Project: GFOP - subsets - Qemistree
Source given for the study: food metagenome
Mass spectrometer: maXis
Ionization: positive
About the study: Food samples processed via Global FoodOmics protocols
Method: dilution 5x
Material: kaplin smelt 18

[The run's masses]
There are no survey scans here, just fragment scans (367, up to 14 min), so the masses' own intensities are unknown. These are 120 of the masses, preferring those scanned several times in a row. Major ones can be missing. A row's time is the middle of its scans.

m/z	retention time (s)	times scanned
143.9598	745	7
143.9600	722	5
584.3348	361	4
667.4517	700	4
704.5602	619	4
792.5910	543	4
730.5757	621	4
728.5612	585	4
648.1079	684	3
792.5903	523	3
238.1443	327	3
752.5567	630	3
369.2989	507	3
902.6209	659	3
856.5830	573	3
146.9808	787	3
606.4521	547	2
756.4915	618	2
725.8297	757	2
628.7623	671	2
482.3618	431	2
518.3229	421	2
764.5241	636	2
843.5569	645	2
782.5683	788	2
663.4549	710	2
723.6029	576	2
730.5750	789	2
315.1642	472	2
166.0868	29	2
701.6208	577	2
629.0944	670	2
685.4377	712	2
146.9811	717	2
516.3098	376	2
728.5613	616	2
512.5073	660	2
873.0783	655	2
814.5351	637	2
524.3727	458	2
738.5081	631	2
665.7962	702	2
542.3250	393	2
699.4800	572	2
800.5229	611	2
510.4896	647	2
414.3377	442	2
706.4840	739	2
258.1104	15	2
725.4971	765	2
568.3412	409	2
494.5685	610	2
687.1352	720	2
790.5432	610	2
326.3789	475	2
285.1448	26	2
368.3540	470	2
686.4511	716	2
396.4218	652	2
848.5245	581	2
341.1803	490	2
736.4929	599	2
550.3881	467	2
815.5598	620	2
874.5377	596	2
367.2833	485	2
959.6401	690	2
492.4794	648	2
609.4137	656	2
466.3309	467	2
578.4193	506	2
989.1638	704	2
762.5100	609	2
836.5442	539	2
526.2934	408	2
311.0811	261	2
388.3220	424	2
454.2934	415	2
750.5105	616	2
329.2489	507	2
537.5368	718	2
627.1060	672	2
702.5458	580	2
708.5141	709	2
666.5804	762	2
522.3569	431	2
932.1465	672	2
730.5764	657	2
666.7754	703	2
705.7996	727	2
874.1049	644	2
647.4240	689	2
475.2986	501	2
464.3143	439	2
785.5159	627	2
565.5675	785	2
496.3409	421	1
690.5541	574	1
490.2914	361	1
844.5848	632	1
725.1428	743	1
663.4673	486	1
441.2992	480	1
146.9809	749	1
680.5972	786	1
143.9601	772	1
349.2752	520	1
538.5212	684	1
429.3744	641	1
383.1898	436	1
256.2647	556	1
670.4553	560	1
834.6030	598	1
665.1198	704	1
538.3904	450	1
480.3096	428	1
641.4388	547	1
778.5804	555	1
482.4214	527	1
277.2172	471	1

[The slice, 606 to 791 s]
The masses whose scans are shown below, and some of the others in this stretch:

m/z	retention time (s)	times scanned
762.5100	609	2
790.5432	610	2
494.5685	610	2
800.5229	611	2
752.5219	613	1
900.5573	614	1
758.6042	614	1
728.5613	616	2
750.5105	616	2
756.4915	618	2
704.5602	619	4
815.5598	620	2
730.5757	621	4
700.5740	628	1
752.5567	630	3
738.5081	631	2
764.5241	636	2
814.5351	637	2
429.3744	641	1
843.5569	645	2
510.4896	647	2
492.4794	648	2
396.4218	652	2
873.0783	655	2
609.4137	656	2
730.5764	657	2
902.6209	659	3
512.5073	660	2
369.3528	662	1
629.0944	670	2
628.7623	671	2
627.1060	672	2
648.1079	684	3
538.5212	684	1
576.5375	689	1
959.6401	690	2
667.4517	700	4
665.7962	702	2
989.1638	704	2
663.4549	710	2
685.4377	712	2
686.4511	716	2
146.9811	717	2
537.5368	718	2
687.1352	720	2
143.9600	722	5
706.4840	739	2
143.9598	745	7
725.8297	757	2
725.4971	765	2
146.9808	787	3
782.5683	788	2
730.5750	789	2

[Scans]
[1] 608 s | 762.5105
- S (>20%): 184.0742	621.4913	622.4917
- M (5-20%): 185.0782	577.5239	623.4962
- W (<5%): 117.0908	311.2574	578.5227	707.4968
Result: The ion is C43H73NO8P+.
Peak formulas, by exact mass:
621.4913 C41H65O4+ (loss of C2H8NO4P)
577.5239 C37H69O4+ (loss of C6H4NO4P)

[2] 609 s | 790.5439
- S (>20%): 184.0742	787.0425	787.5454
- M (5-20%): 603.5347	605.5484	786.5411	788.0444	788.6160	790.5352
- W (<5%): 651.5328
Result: Level 4: C45H77NO8P+.

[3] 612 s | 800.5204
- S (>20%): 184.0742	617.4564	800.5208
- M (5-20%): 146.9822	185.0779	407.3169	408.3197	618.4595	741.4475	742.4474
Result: The ion is C44H76NNaO8P+.
Peak formulas, by exact mass:
800.5208 C44H76NNaO8P+ precursor
742.4474 C40H66NNaO8P+ (loss of C4H10)
741.4475 C41H67NaO8P+ (loss of C3H9N)
146.9822 C2H5NaO4P+

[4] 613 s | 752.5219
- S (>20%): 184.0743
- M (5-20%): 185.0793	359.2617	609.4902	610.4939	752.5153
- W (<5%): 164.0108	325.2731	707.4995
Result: [M+H]+ of PC 34:5, C42H74NO8P (rule-based lipid annotation).
Peak formulas, by exact mass:
359.2617 C23H35O3+

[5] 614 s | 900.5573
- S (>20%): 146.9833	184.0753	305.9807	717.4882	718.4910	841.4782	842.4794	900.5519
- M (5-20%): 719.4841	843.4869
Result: Likely the lipid PC 44:12 (C52H80NO8P, [M+Na]+).
Peak formulas, by exact mass:
900.5519 C52H80NNaO8P+ precursor
843.4869 C48H71NNaO8P+•
146.9833 C2H5NaO4P+

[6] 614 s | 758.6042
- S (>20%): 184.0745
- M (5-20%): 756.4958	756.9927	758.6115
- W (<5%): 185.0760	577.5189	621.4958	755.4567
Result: The ion is best explained as C43H85NO7P+.

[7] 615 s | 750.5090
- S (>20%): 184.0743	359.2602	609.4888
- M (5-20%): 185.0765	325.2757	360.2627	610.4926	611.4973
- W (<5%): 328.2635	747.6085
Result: The ion is C42H73NO8P+.
Peak formulas, by exact mass:
359.2602 C23H35O3+
325.2757 C20H37O3+

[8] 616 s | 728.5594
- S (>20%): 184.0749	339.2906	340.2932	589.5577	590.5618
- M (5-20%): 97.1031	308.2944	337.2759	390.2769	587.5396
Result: The ion is C41H79NO7P+. Likely class: Glycerophospholipids.
Peak formulas, by exact mass:
589.5577 C39H73O3+ (loss of C2H6NO4P)
390.2769 C24H38O4+•
339.2906 C21H39O3+
337.2759 C21H37O3+

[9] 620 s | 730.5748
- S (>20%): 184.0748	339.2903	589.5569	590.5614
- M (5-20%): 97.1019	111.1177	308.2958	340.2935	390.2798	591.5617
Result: The ion is C41H81NO7P+.
Peak formulas, by exact mass:
589.5569 C39H73O3+ (loss of C2H8NO4P)
339.2903 C21H39O3+
308.2958 C20H38NO+
111.1177 C8H15+
97.1019 C7H13+

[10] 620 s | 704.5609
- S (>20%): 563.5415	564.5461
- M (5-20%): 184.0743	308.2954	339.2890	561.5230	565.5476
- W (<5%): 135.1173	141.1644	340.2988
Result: The ion is C39H79NO7P+. Likely class: Glycerophospholipids.
Peak formulas, by exact mass:
563.5415 C37H71O3+ (loss of C2H8NO4P)
308.2954 C20H38NO+

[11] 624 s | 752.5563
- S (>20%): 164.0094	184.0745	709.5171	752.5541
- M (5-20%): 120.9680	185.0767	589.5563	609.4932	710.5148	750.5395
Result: Ion formula probably C43H79NO7P+. This scan alone may not settle the call.
Peak formulas, by exact mass:
710.5148 C40H73NO7P+ (loss of C3H6)
609.4932 C40H65O4+
589.5563 C39H73O3+ (loss of C4H6NO4P)

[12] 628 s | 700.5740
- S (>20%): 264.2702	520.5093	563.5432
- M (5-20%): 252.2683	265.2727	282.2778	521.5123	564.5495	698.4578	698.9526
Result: The fragments point to hexosylceramide: HexCer 18:1;O2/16:0, C40H77NO8, [M+H]+.
Peak formulas, by exact mass:
563.5432 C37H71O3+ (loss of C3H7NO5)
520.5093 C34H66NO2+ (loss of C6H12O6)
264.2702 C18H34N+

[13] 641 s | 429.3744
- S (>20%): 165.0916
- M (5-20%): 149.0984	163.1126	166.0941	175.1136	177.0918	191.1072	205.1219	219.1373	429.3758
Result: The ion is C29H49O2+. Likely class: Prenol lipids.
Peak formulas, by exact mass:
429.3758 C29H49O2+ precursor
191.1072 C12H15O2+
177.0918 C11H13O2+
175.1136 C12H15O+
165.0916 C10H13O2+
163.1126 C11H15O+

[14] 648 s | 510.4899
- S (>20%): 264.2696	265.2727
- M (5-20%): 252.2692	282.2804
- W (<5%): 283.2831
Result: [M+H]+ of Cer 18:1;O2/14:0, C32H63NO3 (rule-based lipid annotation).
Peak formulas, by exact mass:
282.2804 C18H36NO+
264.2696 C18H34N+
252.2692 C17H34N+

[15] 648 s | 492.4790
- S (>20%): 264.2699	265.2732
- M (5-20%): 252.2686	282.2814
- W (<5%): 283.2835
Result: Appears at about the same time as scan 14, and together they fit one molecule, C32H63NO3, as [M+H]+ there and [M+H-H2O]+ here. Cer 18:1;O2/14:0, C32H63NO3, [M+H-H2O]+; ceramide by its class-specific fragments.
Peak formulas, by exact mass:
282.2814 C18H36NO+
264.2699 C18H34N+

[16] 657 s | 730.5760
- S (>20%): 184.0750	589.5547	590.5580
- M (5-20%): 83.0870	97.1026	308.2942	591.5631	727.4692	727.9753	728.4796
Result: The ion is C41H81NO7P+. This scan alone may not settle the call.

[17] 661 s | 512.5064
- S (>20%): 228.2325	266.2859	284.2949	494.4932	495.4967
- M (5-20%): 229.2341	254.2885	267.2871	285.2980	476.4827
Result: Ion formula probably C32H66NO3+. This scan alone may not settle the call.

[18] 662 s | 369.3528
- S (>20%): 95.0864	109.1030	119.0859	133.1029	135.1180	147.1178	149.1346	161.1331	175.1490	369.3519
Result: The ion is C27H45+. Likely class: Steroids and steroid derivatives.
Peak formulas, by exact mass:
369.3519 C27H45+ precursor
175.1490 C13H19+ (loss of C14H26)
161.1331 C12H17+
147.1178 C11H15+
135.1180 C10H15+
133.1029 C10H13+
119.0859 C9H11+
95.0864 C7H11+

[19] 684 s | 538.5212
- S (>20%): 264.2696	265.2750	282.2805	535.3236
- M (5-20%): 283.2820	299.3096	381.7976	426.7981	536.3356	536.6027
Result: ceramide; Cer 18:1;O2/16:0; C34H67NO3; [M+H]+.
Peak formulas, by exact mass:
282.2805 C18H36NO+
264.2696 C18H34N+

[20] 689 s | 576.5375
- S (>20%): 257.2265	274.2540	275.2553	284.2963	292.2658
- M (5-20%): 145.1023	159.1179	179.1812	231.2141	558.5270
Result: Ion C37H70NO3+, likely [M+H]+ of C37H69NO3; structure open. Likely class: Sphingolipids.
Peak formulas, by exact mass:
558.5270 C37H68NO2+ (loss of H2O)
292.2658 C19H34NO+
284.2963 C18H38NO+
274.2540 C19H32N+
179.1812 C13H23+
159.1179 C12H15+
145.1023 C11H13+

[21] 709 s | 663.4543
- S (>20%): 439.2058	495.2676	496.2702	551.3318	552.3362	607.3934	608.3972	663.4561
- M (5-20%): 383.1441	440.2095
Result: [M+H]+ of Tris(2,4-di-tert-butylphenyl)phosphate (C42H63O4P); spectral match. CC(C)(C)c1ccc(OP(=O)(Oc2ccc(C(C)(C)C)cc2C(C)(C)C)Oc2ccc(C(C)(C)C)cc2C(C)(C)C)c(C(C)(C)C)c1.
Peak formulas, by exact mass:
663.4561 C42H64O4P+ precursor
607.3934 C38H56O4P+ (loss of C4H8)
551.3318 C34H48O4P+ (loss of C8H16)
495.2676 C30H40O4P+ (loss of C12H24)
439.2058 C26H32O4P+
383.1441 C22H24O4P+

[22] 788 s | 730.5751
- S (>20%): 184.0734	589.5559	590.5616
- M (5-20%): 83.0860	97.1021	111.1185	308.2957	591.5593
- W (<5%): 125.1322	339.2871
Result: The ion is C41H81NO7P+.
Peak formulas, by exact mass:
589.5559 C39H73O3+ (loss of C2H8NO4P)
308.2957 C20H38NO+
111.1185 C8H15+
97.1021 C7H13+
83.0860 C6H11+

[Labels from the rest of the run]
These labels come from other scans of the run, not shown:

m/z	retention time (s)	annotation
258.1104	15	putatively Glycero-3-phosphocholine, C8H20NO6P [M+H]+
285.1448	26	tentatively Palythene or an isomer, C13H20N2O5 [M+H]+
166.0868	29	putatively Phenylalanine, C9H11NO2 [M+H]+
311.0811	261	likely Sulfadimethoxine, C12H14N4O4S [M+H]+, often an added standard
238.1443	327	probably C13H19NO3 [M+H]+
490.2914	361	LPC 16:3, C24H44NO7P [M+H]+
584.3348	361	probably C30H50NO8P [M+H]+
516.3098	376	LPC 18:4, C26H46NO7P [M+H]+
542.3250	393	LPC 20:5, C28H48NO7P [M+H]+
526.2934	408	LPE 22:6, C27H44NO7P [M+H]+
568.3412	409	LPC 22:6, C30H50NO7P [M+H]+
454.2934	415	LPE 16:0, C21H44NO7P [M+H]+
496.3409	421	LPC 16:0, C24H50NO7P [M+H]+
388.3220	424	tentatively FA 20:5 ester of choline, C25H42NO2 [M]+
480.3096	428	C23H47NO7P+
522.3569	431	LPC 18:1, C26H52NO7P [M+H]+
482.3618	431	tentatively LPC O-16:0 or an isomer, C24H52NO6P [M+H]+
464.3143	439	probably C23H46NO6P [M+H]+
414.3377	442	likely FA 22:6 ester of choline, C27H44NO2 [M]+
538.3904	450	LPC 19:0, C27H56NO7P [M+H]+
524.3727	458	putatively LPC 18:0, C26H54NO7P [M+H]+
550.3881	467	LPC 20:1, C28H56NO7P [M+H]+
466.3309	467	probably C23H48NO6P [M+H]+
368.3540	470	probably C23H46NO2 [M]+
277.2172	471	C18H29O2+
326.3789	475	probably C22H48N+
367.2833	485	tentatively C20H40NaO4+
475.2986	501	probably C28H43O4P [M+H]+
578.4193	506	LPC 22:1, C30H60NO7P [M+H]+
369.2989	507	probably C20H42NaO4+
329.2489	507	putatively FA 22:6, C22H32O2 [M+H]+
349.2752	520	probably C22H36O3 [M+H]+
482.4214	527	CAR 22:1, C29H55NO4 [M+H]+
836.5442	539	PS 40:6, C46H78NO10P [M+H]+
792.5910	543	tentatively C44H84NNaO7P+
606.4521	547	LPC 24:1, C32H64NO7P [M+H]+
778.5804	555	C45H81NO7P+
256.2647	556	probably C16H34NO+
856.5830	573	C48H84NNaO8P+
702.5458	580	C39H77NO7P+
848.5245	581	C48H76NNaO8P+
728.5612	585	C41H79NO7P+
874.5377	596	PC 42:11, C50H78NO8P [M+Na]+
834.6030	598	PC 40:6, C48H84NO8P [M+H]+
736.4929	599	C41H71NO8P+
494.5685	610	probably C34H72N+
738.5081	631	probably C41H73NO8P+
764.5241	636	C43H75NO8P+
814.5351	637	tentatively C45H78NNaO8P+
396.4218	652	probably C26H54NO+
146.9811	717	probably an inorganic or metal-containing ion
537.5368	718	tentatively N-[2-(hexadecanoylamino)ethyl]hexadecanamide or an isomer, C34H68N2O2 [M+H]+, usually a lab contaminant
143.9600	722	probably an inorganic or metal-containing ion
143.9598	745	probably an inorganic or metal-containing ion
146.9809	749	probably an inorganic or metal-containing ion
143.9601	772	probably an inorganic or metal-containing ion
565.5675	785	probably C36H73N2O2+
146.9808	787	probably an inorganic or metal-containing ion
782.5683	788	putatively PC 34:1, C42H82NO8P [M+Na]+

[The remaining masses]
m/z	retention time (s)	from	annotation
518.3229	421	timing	probably [M+Na]+ of the molecule that gives 496.3409 (LPC 16:0)
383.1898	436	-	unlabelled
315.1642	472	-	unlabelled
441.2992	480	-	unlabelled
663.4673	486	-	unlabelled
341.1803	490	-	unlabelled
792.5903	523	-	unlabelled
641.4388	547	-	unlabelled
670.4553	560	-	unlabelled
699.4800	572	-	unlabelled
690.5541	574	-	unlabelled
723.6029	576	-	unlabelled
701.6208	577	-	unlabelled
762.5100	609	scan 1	C43H73NO8P+
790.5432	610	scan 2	C45H77NO8P+
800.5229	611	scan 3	C44H76NNaO8P+
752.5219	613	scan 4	PC 34:5, C42H74NO8P [M+H]+
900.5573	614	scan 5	likely PC 44:12, C52H80NO8P [M+Na]+
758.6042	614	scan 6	C43H85NO7P+
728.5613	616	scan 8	C41H79NO7P+
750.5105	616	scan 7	C42H73NO8P+
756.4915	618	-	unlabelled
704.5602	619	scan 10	C39H79NO7P+
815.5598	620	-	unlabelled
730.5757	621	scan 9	C41H81NO7P+
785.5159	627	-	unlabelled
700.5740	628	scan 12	HexCer 18:1;O2/16:0, C40H77NO8 [M+H]+
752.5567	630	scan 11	tentatively C43H79NO7P+
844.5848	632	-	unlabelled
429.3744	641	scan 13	C29H49O2+
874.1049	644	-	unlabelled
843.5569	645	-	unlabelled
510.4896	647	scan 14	Cer 18:1;O2/14:0, C32H63NO3 [M+H]+
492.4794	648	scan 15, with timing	probably [M+H-H2O]+ of the molecule that gives 510.4896 (Cer 18:1;O2/14:0)
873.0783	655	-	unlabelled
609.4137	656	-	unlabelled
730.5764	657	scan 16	probably C41H81NO7P+
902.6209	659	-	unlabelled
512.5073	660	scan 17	tentatively C32H66NO3+
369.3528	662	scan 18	C27H45+
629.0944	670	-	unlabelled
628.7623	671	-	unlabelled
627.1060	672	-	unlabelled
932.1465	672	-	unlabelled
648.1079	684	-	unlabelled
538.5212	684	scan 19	Cer 18:1;O2/16:0, C34H67NO3 [M+H]+
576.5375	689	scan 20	probably C37H69NO3 [M+H]+
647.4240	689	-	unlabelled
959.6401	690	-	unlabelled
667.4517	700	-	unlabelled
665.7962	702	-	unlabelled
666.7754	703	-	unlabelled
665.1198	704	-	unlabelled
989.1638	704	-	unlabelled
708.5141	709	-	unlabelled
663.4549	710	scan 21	putatively Tris(2,4-di-tert-butylphenyl)phosphate, C42H63O4P [M+H]+, usually a lab contaminant
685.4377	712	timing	probably [M+Na]+ of the molecule that gives 663.4549 (putatively Tris(2,4-di-tert-butylphenyl)phosphate), usually a lab contaminant
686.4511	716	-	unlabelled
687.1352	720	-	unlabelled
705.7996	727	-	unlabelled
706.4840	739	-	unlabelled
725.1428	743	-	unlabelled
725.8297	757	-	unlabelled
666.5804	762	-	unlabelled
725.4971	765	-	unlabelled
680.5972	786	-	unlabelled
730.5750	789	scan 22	C41H81NO7P+

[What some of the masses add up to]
- At 421 s, 2 masses probably come from one molecule, LPC 16:0 (C24H50NO7P): 496.3409 [M+H]+ and 518.3229 [M+Na]+.
- At 647 s, 2 masses probably come from one molecule, Cer 18:1;O2/14:0 (C32H63NO3): 510.4896 [M+H]+ and 492.4794 [M+H-H2O]+.
- At 710 s, 2 masses probably come from one molecule, putatively Tris(2,4-di-tert-butylphenyl)phosphate (C42H63O4P), usually a lab contaminant: 663.4549 [M+H]+ and 685.4377 [M+Na]+.